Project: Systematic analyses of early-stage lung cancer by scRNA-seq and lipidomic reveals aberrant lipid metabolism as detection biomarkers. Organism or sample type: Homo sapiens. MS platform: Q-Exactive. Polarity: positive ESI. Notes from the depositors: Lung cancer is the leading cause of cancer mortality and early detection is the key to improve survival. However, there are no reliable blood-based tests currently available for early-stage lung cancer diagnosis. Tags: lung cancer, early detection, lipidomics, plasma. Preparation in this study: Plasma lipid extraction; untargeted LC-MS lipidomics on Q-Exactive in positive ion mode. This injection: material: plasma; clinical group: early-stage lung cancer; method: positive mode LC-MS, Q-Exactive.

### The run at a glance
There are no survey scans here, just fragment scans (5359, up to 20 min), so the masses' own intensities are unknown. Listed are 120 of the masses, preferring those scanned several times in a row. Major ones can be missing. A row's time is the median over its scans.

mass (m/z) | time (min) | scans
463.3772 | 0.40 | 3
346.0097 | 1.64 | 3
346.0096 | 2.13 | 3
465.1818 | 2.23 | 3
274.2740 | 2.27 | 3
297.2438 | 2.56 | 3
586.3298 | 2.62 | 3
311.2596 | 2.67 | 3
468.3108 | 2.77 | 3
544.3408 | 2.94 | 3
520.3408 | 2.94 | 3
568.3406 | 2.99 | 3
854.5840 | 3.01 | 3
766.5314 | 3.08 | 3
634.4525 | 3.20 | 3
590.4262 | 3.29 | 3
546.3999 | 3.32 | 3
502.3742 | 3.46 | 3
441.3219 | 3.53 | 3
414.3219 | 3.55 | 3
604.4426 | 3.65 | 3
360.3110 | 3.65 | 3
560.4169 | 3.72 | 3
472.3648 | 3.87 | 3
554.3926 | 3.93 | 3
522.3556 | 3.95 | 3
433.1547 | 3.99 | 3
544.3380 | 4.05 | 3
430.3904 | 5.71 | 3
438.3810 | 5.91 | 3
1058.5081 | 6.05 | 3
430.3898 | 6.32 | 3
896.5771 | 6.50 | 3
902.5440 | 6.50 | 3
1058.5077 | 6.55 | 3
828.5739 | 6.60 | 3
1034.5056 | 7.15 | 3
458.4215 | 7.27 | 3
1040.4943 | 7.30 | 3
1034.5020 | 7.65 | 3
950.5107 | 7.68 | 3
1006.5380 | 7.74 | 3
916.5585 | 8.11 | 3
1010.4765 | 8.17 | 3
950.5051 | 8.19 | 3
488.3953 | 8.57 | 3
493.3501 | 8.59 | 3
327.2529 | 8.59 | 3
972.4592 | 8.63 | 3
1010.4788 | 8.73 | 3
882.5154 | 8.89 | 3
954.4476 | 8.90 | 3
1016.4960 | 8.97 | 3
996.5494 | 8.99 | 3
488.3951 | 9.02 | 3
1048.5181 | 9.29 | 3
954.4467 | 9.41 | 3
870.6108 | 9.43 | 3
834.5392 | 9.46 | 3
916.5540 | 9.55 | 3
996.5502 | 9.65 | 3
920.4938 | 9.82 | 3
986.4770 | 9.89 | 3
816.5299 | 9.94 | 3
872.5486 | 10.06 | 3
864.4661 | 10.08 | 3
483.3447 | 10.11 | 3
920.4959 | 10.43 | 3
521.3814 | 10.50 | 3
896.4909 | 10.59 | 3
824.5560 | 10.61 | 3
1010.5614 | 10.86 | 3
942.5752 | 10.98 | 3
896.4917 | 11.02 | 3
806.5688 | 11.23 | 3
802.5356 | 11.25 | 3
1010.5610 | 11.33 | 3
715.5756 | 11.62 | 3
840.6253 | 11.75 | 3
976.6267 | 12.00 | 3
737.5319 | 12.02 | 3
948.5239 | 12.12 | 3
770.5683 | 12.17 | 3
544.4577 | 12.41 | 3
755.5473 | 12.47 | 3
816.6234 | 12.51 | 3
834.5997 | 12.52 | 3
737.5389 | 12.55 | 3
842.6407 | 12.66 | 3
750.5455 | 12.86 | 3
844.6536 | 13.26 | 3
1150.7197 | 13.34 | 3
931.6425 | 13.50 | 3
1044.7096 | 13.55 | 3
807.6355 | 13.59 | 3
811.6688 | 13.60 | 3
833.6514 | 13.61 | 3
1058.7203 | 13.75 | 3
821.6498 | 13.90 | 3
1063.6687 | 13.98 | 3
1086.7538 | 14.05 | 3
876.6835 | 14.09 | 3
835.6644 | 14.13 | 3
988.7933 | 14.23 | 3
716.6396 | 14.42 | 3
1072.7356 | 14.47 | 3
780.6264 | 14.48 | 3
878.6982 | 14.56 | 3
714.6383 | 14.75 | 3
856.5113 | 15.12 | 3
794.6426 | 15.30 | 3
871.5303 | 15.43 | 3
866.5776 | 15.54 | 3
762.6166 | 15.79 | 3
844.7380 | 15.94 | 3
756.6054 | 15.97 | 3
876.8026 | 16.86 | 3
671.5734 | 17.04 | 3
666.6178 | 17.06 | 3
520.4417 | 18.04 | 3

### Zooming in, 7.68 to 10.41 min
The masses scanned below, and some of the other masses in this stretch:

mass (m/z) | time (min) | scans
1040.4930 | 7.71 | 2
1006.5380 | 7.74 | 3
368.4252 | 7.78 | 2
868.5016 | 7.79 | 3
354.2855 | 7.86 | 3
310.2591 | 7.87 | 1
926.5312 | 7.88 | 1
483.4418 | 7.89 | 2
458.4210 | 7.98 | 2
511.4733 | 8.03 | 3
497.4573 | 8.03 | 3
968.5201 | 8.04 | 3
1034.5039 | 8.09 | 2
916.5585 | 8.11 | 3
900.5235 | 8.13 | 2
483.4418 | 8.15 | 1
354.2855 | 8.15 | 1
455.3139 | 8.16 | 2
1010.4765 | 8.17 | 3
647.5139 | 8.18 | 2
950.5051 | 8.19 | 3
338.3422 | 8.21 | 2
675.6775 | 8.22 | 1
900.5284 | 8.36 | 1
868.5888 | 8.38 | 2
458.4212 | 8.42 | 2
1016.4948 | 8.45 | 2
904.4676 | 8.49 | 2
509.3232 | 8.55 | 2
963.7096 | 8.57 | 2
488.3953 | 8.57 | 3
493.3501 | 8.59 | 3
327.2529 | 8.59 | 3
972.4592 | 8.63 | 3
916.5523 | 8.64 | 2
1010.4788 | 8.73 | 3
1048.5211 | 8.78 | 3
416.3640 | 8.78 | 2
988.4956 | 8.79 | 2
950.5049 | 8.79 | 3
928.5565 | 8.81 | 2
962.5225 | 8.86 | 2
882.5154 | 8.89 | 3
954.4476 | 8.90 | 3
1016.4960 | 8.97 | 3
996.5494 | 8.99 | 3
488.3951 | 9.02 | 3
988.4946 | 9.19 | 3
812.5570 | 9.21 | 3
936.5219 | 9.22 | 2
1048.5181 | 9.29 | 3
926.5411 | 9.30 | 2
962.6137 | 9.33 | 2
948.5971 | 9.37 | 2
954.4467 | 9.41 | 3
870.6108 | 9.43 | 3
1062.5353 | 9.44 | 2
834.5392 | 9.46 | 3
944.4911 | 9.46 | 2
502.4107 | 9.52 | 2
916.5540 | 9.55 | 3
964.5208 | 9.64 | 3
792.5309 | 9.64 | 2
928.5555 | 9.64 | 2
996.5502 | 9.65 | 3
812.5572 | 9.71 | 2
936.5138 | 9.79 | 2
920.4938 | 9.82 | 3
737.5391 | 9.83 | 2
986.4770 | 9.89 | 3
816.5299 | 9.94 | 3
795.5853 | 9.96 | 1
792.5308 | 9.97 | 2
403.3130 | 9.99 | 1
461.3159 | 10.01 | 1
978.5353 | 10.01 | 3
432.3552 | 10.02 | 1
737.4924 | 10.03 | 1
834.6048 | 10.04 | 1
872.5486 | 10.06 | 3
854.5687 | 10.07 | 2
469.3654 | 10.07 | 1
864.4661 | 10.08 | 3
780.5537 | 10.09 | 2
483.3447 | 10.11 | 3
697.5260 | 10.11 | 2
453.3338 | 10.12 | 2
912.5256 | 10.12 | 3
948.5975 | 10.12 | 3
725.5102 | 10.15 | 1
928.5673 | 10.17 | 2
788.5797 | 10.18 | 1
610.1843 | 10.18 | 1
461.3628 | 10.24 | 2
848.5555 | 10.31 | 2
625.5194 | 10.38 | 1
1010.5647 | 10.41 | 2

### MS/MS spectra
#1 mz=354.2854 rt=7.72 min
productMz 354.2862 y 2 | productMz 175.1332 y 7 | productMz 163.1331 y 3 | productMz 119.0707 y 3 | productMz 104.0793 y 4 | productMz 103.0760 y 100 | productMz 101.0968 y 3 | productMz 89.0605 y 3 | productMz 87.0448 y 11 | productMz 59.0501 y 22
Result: Likely formula C17H36O6 ([M+NH4]+, ion C17H40NO6+). Likely class: Organooxygen compounds.
Chance of each structure for C17H36O6 [M+NH4]+:
- CCCCOCCOCCOCOCCOCCOCCCC (42%)
- something else (58%)
Peak formulas, by exact mass:
- m/z 354.2862 precursor
- m/z 175.1332 C9H19O3+
- m/z 103.0760 C5H11O2+
- m/z 87.0448 C4H7O2+
- m/z 59.0501 C3H7O+

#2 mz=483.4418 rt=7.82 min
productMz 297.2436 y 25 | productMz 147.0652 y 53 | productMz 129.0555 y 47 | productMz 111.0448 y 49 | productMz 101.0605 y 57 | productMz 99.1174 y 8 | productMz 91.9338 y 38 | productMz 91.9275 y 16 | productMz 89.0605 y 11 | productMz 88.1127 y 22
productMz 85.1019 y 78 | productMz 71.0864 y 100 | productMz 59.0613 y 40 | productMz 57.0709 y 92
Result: Likely formula C30H58O4 ([M+H]+, ion C30H59O4+). Likely class: Fatty Acyls.
Chance of each structure for C30H58O4 [M+H]+:
- bis(10-methylundecyl) hexanedioate, CC(C)CCCCCCCCCOC(=O)CCCCC(=O)OCCCCCCCCCC(C)C (24%)
- didodecyl hexanedioate, CCCCCCCCCCCCOC(=O)CCCCC(=O)OCCCCCCCCCCCC (9%)
- bis(2-ethyldecyl) hexanedioate, CCCCCCCCC(CC)COC(=O)CCCCC(=O)OCC(CC)CCCCCCCC (5%)
- bis(2-butyloctyl) hexanedioate, CCCCCCC(CCCC)COC(=O)CCCCC(=O)OCC(CCCC)CCCCCC (4%)
- something else (58%)
Peak formulas, by exact mass:
- m/z 297.2436 C18H33O3+
- m/z 147.0652 C6H11O4+
- m/z 129.0555 C6H9O3+
- m/z 111.0448 C6H7O2+
- m/z 101.0605 C5H9O2+
- m/z 99.1174 C7H15+
- m/z 85.1019 C6H13+
- m/z 71.0864 C5H11+
- m/z 57.0709 C4H9+

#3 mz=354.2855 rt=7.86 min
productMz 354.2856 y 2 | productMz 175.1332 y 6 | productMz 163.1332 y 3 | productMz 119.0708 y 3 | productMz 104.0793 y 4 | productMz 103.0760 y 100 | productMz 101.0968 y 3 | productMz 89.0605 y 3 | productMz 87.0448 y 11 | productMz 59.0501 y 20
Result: Likely formula C17H36O6 ([M+NH4]+, ion C17H40NO6+). Likely class: Organooxygen compounds.
Chance of each structure for C17H36O6 [M+NH4]+:
- CCCCOCCOCCOCOCCOCCOCCCC (42%)
- something else (58%)
Peak formulas, by exact mass:
- m/z 354.2856 precursor
- m/z 175.1332 C9H19O3+
- m/z 103.0760 C5H11O2+
- m/z 87.0448 C4H7O2+
- m/z 59.0501 C3H7O+

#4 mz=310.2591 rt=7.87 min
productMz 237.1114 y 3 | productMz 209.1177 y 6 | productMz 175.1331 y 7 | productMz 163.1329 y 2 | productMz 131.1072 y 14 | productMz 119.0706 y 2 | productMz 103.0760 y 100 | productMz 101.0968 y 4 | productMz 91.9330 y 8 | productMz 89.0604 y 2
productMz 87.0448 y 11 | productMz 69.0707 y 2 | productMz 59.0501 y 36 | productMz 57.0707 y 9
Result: Likely formula C15H32O5 ([M+NH4]+, ion C15H36NO5+). Likely class: Organooxygen compounds.
Chance of each structure for C15H32O5 [M+NH4]+:
- CCCCOCCOCCOCOCCOCCCC (in silico) (19%)
- something else (81%)
Peak formulas, by exact mass:
- m/z 131.1072 C7H15O2+
- m/z 103.0760 C5H11O2+
- m/z 87.0448 C4H7O2+
- m/z 59.0501 C3H7O+
- m/z 57.0707 C4H9+

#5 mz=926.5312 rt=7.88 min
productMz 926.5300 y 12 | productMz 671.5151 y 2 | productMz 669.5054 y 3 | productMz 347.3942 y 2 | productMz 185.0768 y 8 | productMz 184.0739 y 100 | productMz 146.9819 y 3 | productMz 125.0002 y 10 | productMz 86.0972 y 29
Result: Ion formula probably C50H82KNO10P+.
Peak formulas, by exact mass:
- m/z 926.5300 precursor
- m/z 86.0972 C5H12N+

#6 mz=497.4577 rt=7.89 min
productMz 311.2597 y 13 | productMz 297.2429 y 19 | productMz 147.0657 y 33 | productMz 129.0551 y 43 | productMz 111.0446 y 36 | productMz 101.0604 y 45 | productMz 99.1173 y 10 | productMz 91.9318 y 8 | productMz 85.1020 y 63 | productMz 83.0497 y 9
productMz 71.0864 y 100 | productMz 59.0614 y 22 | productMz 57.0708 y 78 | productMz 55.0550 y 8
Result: The ion is C31H61O4+. Likely class: Fatty Acyls.
Peak formulas, by exact mass:
- m/z 311.2597 C19H35O3+
- m/z 297.2429 C18H33O3+
- m/z 147.0657 C6H11O4+
- m/z 129.0551 C6H9O3+
- m/z 111.0446 C6H7O2+
- m/z 101.0604 C5H9O2+
- m/z 99.1173 C7H15+
- m/z 85.1020 C6H13+
- m/z 83.0497 C5H7O+
- m/z 71.0864 C5H11+
- m/z 57.0708 C4H9+
- m/z 55.0550 C4H7+

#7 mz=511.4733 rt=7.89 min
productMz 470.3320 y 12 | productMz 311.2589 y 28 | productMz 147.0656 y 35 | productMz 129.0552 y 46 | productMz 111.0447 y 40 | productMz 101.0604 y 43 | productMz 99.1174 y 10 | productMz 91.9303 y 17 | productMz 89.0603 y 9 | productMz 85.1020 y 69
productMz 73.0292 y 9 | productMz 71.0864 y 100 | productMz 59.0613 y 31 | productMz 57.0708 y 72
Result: The ion is C32H63O4+. Likely class: Fatty Acyls.
Peak formulas, by exact mass:
- m/z 311.2589 C19H35O3+
- m/z 147.0656 C6H11O4+
- m/z 129.0552 C6H9O3+
- m/z 111.0447 C6H7O2+
- m/z 101.0604 C5H9O2+
- m/z 99.1174 C7H15+
- m/z 85.1020 C6H13+
- m/z 73.0292 C3H5O2+
- m/z 71.0864 C5H11+
- m/z 57.0708 C4H9+

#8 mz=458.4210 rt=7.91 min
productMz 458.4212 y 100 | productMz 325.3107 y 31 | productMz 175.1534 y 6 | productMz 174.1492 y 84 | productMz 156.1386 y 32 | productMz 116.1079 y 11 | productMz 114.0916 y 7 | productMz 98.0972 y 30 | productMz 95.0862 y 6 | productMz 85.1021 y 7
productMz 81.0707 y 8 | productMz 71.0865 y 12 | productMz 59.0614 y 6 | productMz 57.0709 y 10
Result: The ion is C27H56NO4+. Likely class: Fatty Acyls.
Chance of each structure for C27H55NO4 [M+H]+:
- CCCCCCCCCCCCCCCCCC(=O)OC(C)CN(CC(C)O)CC(C)O (in silico) (12%)
- something else (88%)
Peak formulas, by exact mass:
- m/z 458.4212 precursor
- m/z 325.3107 C21H41O2+
- m/z 174.1492 C9H20NO2+
- m/z 156.1386 C9H18NO+
- m/z 116.1079 C6H14NO+
- m/z 114.0916 C6H12NO+
- m/z 98.0972 C6H12N+
- m/z 95.0862 C7H11+
- m/z 85.1021 C6H13+
- m/z 81.0707 C6H9+
- m/z 71.0865 C5H11+
- m/z 57.0709 C4H9+

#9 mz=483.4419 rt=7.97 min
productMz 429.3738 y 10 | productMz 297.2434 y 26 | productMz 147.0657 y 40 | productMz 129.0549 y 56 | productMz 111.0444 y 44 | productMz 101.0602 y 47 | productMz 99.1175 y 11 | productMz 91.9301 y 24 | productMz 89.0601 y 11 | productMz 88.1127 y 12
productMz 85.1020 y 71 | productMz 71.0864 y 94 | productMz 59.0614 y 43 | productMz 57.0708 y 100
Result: Likely formula C30H58O4 ([M+H]+, ion C30H59O4+). Likely class: Fatty Acyls.
Chance of each structure for C30H58O4 [M+H]+:
- bis(10-methylundecyl) hexanedioate, CC(C)CCCCCCCCCOC(=O)CCCCC(=O)OCCCCCCCCCC(C)C (24%)
- didodecyl hexanedioate, CCCCCCCCCCCCOC(=O)CCCCC(=O)OCCCCCCCCCCCC (9%)
- bis(2-ethyldecyl) hexanedioate, CCCCCCCCC(CC)COC(=O)CCCCC(=O)OCC(CC)CCCCCCCC (5%)
- bis(2-butyloctyl) hexanedioate, CCCCCCC(CCCC)COC(=O)CCCCC(=O)OCC(CCCC)CCCCCC (4%)
- something else (58%)
Peak formulas, by exact mass:
- m/z 297.2434 C18H33O3+
- m/z 147.0657 C6H11O4+
- m/z 129.0549 C6H9O3+
- m/z 111.0444 C6H7O2+
- m/z 101.0602 C5H9O2+
- m/z 99.1175 C7H15+
- m/z 85.1020 C6H13+
- m/z 71.0864 C5H11+
- m/z 57.0708 C4H9+

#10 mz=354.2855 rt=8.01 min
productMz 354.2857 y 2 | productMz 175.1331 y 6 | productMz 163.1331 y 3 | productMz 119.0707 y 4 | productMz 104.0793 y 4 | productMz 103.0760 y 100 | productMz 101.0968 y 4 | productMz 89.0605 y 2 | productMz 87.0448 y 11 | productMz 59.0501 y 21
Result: Likely formula C17H36O6 ([M+NH4]+, ion C17H40NO6+). Likely class: Organooxygen compounds.
Chance of each structure for C17H36O6 [M+NH4]+:
- CCCCOCCOCCOCOCCOCCOCCCC (42%)
- something else (58%)
Peak formulas, by exact mass:
- m/z 354.2857 precursor
- m/z 175.1331 C9H19O3+
- m/z 103.0760 C5H11O2+
- m/z 87.0448 C4H7O2+
- m/z 59.0501 C3H7O+

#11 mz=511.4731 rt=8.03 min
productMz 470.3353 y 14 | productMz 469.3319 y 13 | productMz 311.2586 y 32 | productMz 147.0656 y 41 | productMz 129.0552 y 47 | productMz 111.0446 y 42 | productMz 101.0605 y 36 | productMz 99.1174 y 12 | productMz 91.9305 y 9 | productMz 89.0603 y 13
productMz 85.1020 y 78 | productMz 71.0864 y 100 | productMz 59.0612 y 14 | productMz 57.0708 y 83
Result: The ion is C32H63O4+. Likely class: Fatty Acyls.
Peak formulas, by exact mass:
- m/z 311.2586 C19H35O3+
- m/z 147.0656 C6H11O4+
- m/z 129.0552 C6H9O3+
- m/z 111.0446 C6H7O2+
- m/z 101.0605 C5H9O2+
- m/z 99.1174 C7H15+
- m/z 85.1020 C6H13+
- m/z 71.0864 C5H11+
- m/z 57.0708 C4H9+

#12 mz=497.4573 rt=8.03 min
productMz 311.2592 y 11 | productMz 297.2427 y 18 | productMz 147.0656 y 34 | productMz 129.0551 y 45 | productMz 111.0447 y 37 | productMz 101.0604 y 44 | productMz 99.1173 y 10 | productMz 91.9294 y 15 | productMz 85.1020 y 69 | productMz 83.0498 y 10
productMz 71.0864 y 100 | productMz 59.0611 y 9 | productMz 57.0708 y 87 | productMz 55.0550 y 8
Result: The ion is C31H61O4+. Likely class: Fatty Acyls.
Peak formulas, by exact mass:
- m/z 311.2592 C19H35O3+
- m/z 297.2427 C18H33O3+
- m/z 147.0656 C6H11O4+
- m/z 129.0551 C6H9O3+
- m/z 111.0447 C6H7O2+
- m/z 101.0604 C5H9O2+
- m/z 99.1173 C7H15+
- m/z 85.1020 C6H13+
- m/z 83.0498 C5H7O+
- m/z 71.0864 C5H11+
- m/z 57.0708 C4H9+
- m/z 55.0550 C4H7+

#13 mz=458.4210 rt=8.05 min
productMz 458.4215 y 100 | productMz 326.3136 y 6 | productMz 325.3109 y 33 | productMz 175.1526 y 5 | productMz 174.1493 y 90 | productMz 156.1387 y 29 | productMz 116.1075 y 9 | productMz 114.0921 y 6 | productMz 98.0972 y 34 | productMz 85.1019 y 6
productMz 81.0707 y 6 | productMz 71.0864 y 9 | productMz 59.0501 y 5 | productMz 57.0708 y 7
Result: The ion is C27H56NO4+. Likely class: Fatty Acyls.
Peak formulas, by exact mass:
- m/z 458.4215 precursor
- m/z 325.3109 C21H41O2+
- m/z 174.1493 C9H20NO2+
- m/z 156.1387 C9H18NO+
- m/z 116.1075 C6H14NO+
- m/z 114.0921 C6H12NO+
- m/z 98.0972 C6H12N+
- m/z 85.1019 C6H13+
- m/z 81.0707 C6H9+
- m/z 71.0864 C5H11+
- m/z 59.0501 C3H7O+
- m/z 57.0708 C4H9+

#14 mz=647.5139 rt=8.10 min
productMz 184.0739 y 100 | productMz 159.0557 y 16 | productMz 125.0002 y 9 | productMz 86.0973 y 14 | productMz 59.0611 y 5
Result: sphingomyelin; SM 30:1;O2; C35H71N2O6P; [M+H]+. Sum composition; the individual chains are not resolved.
Peak formulas, by exact mass:
- m/z 159.0557 C9H7N2O+
- m/z 125.0002 C2H6O4P+
- m/z 86.0973 C5H12N+
- m/z 59.0611 C2H7N2+

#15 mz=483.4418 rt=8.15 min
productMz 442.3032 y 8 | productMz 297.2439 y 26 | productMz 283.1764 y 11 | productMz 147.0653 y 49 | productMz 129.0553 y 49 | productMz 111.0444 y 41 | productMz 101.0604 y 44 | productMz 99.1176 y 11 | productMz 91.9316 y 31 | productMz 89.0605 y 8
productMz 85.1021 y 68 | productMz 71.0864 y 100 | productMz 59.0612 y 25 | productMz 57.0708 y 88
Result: Likely formula C30H58O4 ([M+H]+, ion C30H59O4+). Likely class: Fatty Acyls.
Chance of each structure for C30H58O4 [M+H]+:
- bis(10-methylundecyl) hexanedioate, CC(C)CCCCCCCCCOC(=O)CCCCC(=O)OCCCCCCCCCC(C)C (24%)
- didodecyl hexanedioate, CCCCCCCCCCCCOC(=O)CCCCC(=O)OCCCCCCCCCCCC (9%)
- bis(2-ethyldecyl) hexanedioate, CCCCCCCCC(CC)COC(=O)CCCCC(=O)OCC(CC)CCCCCCCC (5%)
- bis(2-butyloctyl) hexanedioate, CCCCCCC(CCCC)COC(=O)CCCCC(=O)OCC(CCCC)CCCCCC (4%)
- something else (58%)
Peak formulas, by exact mass:
- m/z 297.2439 C18H33O3+
- m/z 147.0653 C6H11O4+
- m/z 129.0553 C6H9O3+
- m/z 111.0444 C6H7O2+
- m/z 101.0604 C5H9O2+
- m/z 99.1176 C7H15+
- m/z 85.1021 C6H13+
- m/z 71.0864 C5H11+
- m/z 57.0708 C4H9+

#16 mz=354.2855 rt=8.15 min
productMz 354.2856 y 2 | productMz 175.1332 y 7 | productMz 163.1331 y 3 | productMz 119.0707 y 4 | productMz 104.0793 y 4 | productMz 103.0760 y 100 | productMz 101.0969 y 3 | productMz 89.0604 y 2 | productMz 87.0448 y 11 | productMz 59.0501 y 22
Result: Likely formula C17H36O6 ([M+NH4]+, ion C17H40NO6+). Likely class: Organooxygen compounds.
Chance of each structure for C17H36O6 [M+NH4]+:
- CCCCOCCOCCOCOCCOCCOCCCC (42%)
- something else (58%)
Peak formulas, by exact mass:
- m/z 354.2856 precursor
- m/z 175.1332 C9H19O3+
- m/z 103.0760 C5H11O2+
- m/z 87.0448 C4H7O2+
- m/z 59.0501 C3H7O+

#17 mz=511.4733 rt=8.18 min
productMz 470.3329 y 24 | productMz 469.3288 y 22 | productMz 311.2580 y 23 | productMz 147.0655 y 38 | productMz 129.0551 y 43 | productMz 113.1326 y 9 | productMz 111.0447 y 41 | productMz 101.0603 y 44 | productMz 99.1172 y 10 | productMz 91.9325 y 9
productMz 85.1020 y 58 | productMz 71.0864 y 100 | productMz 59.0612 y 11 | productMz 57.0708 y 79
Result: The ion is C32H63O4+. Likely class: Fatty Acyls.
Peak formulas, by exact mass:
- m/z 311.2580 C19H35O3+
- m/z 147.0655 C6H11O4+
- m/z 129.0551 C6H9O3+
- m/z 113.1326 C8H17+
- m/z 111.0447 C6H7O2+
- m/z 101.0603 C5H9O2+
- m/z 99.1172 C7H15+
- m/z 85.1020 C6H13+
- m/z 71.0864 C5H11+
- m/z 57.0708 C4H9+

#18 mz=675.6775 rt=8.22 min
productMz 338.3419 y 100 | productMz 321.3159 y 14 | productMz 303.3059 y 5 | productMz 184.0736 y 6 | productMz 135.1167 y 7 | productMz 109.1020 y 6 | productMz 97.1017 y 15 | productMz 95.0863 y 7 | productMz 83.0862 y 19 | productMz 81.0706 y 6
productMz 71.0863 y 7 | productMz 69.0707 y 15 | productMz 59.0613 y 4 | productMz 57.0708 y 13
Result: The ion is C44H87N2O2+. Likely class: Fatty Acyls.
Peak formulas, by exact mass:
- m/z 338.3419 C22H44NO+
- m/z 321.3159 C22H41O+
- m/z 303.3059 C22H39+
- m/z 135.1167 C10H15+
- m/z 109.1020 C8H13+
- m/z 97.1017 C7H13+
- m/z 95.0863 C7H11+
- m/z 83.0862 C6H11+
- m/z 81.0706 C6H9+
- m/z 71.0863 C5H11+
- m/z 69.0707 C5H9+
- m/z 59.0613 C2H7N2+
- m/z 57.0708 C4H9+

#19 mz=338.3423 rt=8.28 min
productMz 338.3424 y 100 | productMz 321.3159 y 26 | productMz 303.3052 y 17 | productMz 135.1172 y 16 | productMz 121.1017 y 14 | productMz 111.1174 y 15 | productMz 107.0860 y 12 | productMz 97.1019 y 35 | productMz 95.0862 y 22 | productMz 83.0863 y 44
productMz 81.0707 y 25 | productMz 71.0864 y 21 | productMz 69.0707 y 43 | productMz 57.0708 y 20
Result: The ion is C22H44NO+. Likely class: Fatty Acyls. May be an in-source fragment.
Peak formulas, by exact mass:
- m/z 338.3424 precursor
- m/z 321.3159 C22H41O+ (loss of NH3)
- m/z 303.3052 C22H39+ (loss of H2O + NH3)
- m/z 135.1172 C10H15+
- m/z 121.1017 C9H13+
- m/z 111.1174 C8H15+
- m/z 107.0860 C8H11+
- m/z 97.1019 C7H13+
- m/z 95.0862 C7H11+
- m/z 83.0863 C6H11+
- m/z 81.0707 C6H9+
- m/z 71.0864 C5H11+
- m/z 69.0707 C5H9+
- m/z 57.0708 C4H9+

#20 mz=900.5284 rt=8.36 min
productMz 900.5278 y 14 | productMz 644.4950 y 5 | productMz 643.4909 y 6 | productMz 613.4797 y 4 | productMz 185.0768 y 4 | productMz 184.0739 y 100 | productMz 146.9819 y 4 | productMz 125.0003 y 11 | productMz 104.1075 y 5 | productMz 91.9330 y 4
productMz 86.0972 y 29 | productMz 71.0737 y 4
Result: By mass alone: 104.1075 C5H14NO+, 86.0972 C5H12N+. No formula scored well. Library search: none.

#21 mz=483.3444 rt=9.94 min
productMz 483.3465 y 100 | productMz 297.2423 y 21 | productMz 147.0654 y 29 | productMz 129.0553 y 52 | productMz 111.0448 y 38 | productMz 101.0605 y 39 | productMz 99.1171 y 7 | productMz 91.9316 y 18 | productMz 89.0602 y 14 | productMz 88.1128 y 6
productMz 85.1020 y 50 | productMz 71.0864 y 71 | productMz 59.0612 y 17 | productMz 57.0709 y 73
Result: Tentatively 2-O-(8-methylnonyl) 1-O-undecyl benzene-1,2-dicarboxylate, CCCCCCCCCCCOC(=O)c1ccccc1C(=O)OCCCCCCCC(C)C or a related isomer (C29H48O4, [M+Na]+). This ion alone may not settle the call.
Peak formulas, by exact mass:
- m/z 483.3465 precursor
- m/z 147.0654 C6H11O4+
- m/z 129.0553 C6H9O3+
- m/z 111.0448 C6H7O2+
- m/z 101.0605 C5H9O2+
- m/z 99.1171 C7H15+
- m/z 85.1020 C6H13+
- m/z 71.0864 C5H11+
- m/z 57.0709 C4H9+

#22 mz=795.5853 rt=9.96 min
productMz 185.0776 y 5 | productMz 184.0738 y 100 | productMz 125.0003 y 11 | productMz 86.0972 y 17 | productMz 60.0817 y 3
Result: Likely the lipid PC 33:1;O2 (C41H80NO10P, [M+NH4]+).
Peak formulas, by exact mass:
- m/z 125.0003 C2H6O4P+
- m/z 86.0972 C5H12N+

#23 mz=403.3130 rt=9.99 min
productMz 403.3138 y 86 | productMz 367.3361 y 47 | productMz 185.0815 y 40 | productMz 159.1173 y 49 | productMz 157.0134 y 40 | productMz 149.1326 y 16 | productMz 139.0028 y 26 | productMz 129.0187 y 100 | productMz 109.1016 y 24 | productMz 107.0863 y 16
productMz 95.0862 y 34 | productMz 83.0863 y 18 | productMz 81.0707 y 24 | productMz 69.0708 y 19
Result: Losses from the precursor: HCl to 367.3361. By mass alone: 159.1173 C12H15+, 109.1016 C8H13+, 107.0863 C8H11+, 95.0862 C7H11+, 83.0863 C6H11+, 81.0707 C6H9+, 69.0708 C5H9+. No formula scored well. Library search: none.

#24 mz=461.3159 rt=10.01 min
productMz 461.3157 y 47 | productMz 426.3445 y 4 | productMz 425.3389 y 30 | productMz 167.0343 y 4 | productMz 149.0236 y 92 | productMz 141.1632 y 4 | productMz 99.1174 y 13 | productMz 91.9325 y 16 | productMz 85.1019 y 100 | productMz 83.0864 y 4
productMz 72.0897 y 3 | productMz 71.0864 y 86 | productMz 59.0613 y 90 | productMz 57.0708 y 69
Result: Losses from the precursor: HCl to 425.3389. By mass alone: 99.1174 C7H15+, 85.1019 C6H13+, 71.0864 C5H11+, 59.0613 C2H7N2+, 57.0708 C4H9+. No formula scored well. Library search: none.

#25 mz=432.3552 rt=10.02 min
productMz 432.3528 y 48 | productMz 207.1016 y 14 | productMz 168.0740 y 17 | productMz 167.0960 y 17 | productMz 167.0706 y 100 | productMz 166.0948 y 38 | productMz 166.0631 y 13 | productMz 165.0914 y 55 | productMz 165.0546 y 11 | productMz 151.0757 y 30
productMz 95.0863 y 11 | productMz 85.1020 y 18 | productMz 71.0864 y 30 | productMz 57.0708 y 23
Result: By mass alone: 95.0863 C7H11+, 85.1020 C6H13+, 71.0864 C5H11+, 57.0708 C4H9+. No formula scored well. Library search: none.

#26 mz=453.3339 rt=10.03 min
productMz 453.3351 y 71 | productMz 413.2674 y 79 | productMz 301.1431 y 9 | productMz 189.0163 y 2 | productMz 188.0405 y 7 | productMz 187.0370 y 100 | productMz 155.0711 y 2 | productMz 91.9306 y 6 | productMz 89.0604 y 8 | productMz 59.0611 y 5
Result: Ion formula probably C28H46NaO3+. This ion alone may not settle the call.
Peak formulas, by exact mass:
- m/z 453.3351 precursor
- m/z 187.0370 C9H8NaO3+

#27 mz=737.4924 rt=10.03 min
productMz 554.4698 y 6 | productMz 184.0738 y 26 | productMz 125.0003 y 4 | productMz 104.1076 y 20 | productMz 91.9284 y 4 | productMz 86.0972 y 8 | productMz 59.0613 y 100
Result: By mass alone: 104.1076 C5H14NO+, 86.0972 C5H12N+, 59.0613 C2H7N2+. Possible markers: 104.1076 (choline). No formula scored well. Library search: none.

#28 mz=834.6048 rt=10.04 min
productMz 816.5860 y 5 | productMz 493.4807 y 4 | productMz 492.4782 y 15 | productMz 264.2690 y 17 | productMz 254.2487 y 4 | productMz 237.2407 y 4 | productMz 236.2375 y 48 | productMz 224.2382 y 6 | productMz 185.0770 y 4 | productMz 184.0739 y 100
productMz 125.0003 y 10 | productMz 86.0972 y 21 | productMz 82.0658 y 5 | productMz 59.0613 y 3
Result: By mass alone: 86.0972 C5H12N+, 82.0658 C5H8N+. No formula scored well. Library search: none.

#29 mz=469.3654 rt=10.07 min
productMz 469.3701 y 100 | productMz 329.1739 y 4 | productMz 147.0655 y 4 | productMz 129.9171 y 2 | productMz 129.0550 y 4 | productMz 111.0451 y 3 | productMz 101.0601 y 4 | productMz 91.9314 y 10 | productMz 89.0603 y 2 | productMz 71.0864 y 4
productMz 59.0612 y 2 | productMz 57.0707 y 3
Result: By mass alone: 89.0603 C4H9O2+, 71.0864 C5H11+, 59.0612 C2H7N2+, 57.0707 C4H9+. Possible markers: 89.0603 (polyethylene glycol unit). No formula scored well. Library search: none.

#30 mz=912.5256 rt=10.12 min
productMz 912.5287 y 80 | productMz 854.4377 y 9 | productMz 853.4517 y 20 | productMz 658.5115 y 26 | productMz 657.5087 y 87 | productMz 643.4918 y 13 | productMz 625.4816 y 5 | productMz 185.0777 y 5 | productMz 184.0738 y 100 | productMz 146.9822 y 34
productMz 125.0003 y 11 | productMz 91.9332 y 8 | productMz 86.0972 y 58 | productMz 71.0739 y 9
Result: Losses from the precursor: C3H9N to 853.4517. By mass alone: 86.0972 C5H12N+. No formula scored well. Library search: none.

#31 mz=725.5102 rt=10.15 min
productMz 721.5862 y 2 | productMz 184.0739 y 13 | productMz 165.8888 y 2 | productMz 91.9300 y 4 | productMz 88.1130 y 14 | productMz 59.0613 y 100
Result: By mass alone: 88.1130 C5H14N+, 59.0613 C2H7N2+. No formula scored well. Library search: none.

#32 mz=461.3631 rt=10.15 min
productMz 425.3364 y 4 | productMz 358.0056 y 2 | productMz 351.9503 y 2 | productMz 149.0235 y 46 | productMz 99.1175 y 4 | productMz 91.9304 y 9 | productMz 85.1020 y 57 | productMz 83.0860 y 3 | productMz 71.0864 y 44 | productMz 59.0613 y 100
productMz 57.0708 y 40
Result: The ion is C29H49O4+. Likely class: Benzene and substituted derivatives.
Peak formulas, by exact mass:
- m/z 149.0235 C8H5O3+
- m/z 85.1020 C6H13+
- m/z 71.0864 C5H11+
- m/z 57.0708 C4H9+

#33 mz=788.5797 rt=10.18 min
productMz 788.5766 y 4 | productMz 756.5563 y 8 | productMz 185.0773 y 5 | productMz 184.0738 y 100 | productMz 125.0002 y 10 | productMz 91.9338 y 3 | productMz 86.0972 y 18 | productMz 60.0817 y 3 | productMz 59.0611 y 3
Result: Ion formula probably C43H83NO9P+.
Peak formulas, by exact mass:
- m/z 788.5766 precursor
- m/z 756.5563 C42H79NO8P+ (loss of CH4O)
- m/z 125.0002 C2H6O4P+
- m/z 86.0972 C5H12N+

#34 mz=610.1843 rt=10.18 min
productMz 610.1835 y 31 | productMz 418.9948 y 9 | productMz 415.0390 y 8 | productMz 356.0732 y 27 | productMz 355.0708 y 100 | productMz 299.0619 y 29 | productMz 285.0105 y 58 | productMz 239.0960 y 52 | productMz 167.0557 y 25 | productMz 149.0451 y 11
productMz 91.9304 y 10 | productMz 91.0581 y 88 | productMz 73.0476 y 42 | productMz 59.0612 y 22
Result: Reads as siloxane background ion.

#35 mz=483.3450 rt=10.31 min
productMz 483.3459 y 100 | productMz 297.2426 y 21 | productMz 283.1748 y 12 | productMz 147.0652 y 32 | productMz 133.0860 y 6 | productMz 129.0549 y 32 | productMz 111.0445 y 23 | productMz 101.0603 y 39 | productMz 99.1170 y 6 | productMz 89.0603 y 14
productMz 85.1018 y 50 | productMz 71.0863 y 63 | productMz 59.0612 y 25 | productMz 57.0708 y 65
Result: Tentatively 2-O-(8-methylnonyl) 1-O-undecyl benzene-1,2-dicarboxylate, CCCCCCCCCCCOC(=O)c1ccccc1C(=O)OCCCCCCCC(C)C or a related isomer (C29H48O4, [M+Na]+). This ion alone may not settle the call.
Peak formulas, by exact mass:
- m/z 483.3459 precursor
- m/z 147.0652 C6H11O4+
- m/z 129.0549 C6H9O3+
- m/z 111.0445 C6H7O2+
- m/z 101.0603 C5H9O2+
- m/z 99.1170 C7H15+
- m/z 85.1018 C6H13+
- m/z 71.0863 C5H11+
- m/z 57.0708 C4H9+

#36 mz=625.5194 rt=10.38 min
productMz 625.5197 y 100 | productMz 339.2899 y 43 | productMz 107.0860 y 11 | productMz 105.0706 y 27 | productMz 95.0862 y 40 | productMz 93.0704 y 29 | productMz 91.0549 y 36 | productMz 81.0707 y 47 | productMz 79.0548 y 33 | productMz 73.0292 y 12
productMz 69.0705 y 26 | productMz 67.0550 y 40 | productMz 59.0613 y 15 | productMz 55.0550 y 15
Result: Likely formula C41H70O5 ([M+H-H2O]+, ion C41H69O4+). Likely class: Glycerolipids.
Peak formulas, by exact mass:
- m/z 625.5197 precursor
- m/z 339.2899 C21H39O3+
- m/z 107.0860 C8H11+
- m/z 105.0706 C8H9+
- m/z 95.0862 C7H11+
- m/z 93.0704 C7H9+
- m/z 91.0549 C7H7+
- m/z 81.0707 C6H9+
- m/z 79.0548 C6H7+
- m/z 73.0292 C3H5O2+
- m/z 69.0705 C5H9+
- m/z 67.0550 C5H7+
- m/z 55.0550 C4H7+

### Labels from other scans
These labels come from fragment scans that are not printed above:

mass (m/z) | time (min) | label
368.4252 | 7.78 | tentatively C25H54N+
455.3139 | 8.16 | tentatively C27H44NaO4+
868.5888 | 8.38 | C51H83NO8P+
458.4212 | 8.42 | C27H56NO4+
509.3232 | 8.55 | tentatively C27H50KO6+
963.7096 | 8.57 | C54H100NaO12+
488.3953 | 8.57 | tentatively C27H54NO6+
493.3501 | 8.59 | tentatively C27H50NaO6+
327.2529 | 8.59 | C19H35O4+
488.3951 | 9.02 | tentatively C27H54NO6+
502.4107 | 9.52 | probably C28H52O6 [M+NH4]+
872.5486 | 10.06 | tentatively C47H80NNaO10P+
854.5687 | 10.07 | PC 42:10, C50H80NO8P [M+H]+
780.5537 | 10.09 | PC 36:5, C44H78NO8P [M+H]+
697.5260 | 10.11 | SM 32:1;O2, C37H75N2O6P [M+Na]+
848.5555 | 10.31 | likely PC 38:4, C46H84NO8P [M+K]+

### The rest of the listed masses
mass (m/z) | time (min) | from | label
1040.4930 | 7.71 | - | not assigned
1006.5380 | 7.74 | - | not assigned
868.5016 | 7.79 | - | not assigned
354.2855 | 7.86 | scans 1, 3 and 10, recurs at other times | probably C17H36O6 [M+NH4]+ (perhaps background, or a peak's tail)
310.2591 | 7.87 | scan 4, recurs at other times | probably C15H32O5 [M+NH4]+ (perhaps background, or a peak's tail)
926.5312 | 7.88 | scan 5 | tentatively C50H82KNO10P+
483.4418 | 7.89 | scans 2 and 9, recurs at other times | probably C30H58O4 [M+H]+ (perhaps background, or a peak's tail)
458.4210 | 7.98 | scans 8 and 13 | C27H56NO4+
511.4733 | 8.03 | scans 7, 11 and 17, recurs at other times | C32H63O4+ (perhaps background, or a peak's tail)
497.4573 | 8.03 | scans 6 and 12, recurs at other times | C31H61O4+ (perhaps background, or a peak's tail)
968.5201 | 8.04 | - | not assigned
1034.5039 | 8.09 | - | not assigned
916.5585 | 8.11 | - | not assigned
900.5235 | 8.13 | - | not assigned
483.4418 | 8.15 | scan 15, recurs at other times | probably C30H58O4 [M+H]+ (perhaps background, or a peak's tail)
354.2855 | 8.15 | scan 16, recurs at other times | probably C17H36O6 [M+NH4]+ (perhaps background, or a peak's tail)
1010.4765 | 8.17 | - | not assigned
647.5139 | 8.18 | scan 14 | SM 30:1;O2, C35H71N2O6P [M+H]+
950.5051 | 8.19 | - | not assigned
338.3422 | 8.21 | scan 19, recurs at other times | C22H44NO+ (perhaps background, or a peak's tail)
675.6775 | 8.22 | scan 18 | C44H87N2O2+
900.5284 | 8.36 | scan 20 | not assigned
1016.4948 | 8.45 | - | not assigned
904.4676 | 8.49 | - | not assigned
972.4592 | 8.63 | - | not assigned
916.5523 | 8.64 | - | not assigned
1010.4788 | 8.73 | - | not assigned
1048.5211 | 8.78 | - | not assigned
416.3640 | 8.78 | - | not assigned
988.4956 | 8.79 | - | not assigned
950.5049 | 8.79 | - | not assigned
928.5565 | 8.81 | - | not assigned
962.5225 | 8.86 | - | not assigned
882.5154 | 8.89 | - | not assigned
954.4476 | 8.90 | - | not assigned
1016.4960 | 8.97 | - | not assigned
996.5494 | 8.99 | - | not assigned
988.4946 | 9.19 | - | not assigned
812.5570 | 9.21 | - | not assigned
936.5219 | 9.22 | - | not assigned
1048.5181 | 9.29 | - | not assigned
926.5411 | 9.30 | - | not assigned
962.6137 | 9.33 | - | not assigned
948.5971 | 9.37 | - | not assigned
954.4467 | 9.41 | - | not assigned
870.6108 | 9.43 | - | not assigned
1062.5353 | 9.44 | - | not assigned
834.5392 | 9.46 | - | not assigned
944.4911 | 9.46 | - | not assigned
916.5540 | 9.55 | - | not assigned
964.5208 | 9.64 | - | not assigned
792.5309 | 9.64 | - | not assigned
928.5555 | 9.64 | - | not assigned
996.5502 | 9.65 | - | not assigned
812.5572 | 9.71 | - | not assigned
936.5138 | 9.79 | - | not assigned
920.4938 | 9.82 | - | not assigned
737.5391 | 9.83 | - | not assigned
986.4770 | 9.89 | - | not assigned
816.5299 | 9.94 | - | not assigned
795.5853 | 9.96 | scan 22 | likely PC 33:1;O2, C41H80NO10P [M+NH4]+
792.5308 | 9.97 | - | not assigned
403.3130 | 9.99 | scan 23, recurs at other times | not assigned (perhaps background, or a peak's tail)
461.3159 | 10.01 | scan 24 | not assigned
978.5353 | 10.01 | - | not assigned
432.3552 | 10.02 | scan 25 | not assigned
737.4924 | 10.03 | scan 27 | not assigned
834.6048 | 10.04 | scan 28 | not assigned
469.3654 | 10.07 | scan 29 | not assigned
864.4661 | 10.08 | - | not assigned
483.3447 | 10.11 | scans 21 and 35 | tentatively 2-O-(8-methylnonyl) 1-O-undecyl benzene-1,2-dicarboxylate or an isomer, C29H48O4 [M+Na]+, usually a lab contaminant
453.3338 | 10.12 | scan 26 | tentatively C28H46NaO3+
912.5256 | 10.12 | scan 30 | not assigned
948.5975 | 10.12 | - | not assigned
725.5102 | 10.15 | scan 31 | not assigned
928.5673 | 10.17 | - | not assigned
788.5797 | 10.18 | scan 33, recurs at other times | tentatively C43H83NO9P+ (perhaps background, or a peak's tail)
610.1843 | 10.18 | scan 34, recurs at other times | probably a siloxane background ion (perhaps background, or a peak's tail)
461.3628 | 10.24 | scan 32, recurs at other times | C29H49O4+ (perhaps background, or a peak's tail)
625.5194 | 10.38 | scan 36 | probably C41H70O5 [M+H-H2O]+
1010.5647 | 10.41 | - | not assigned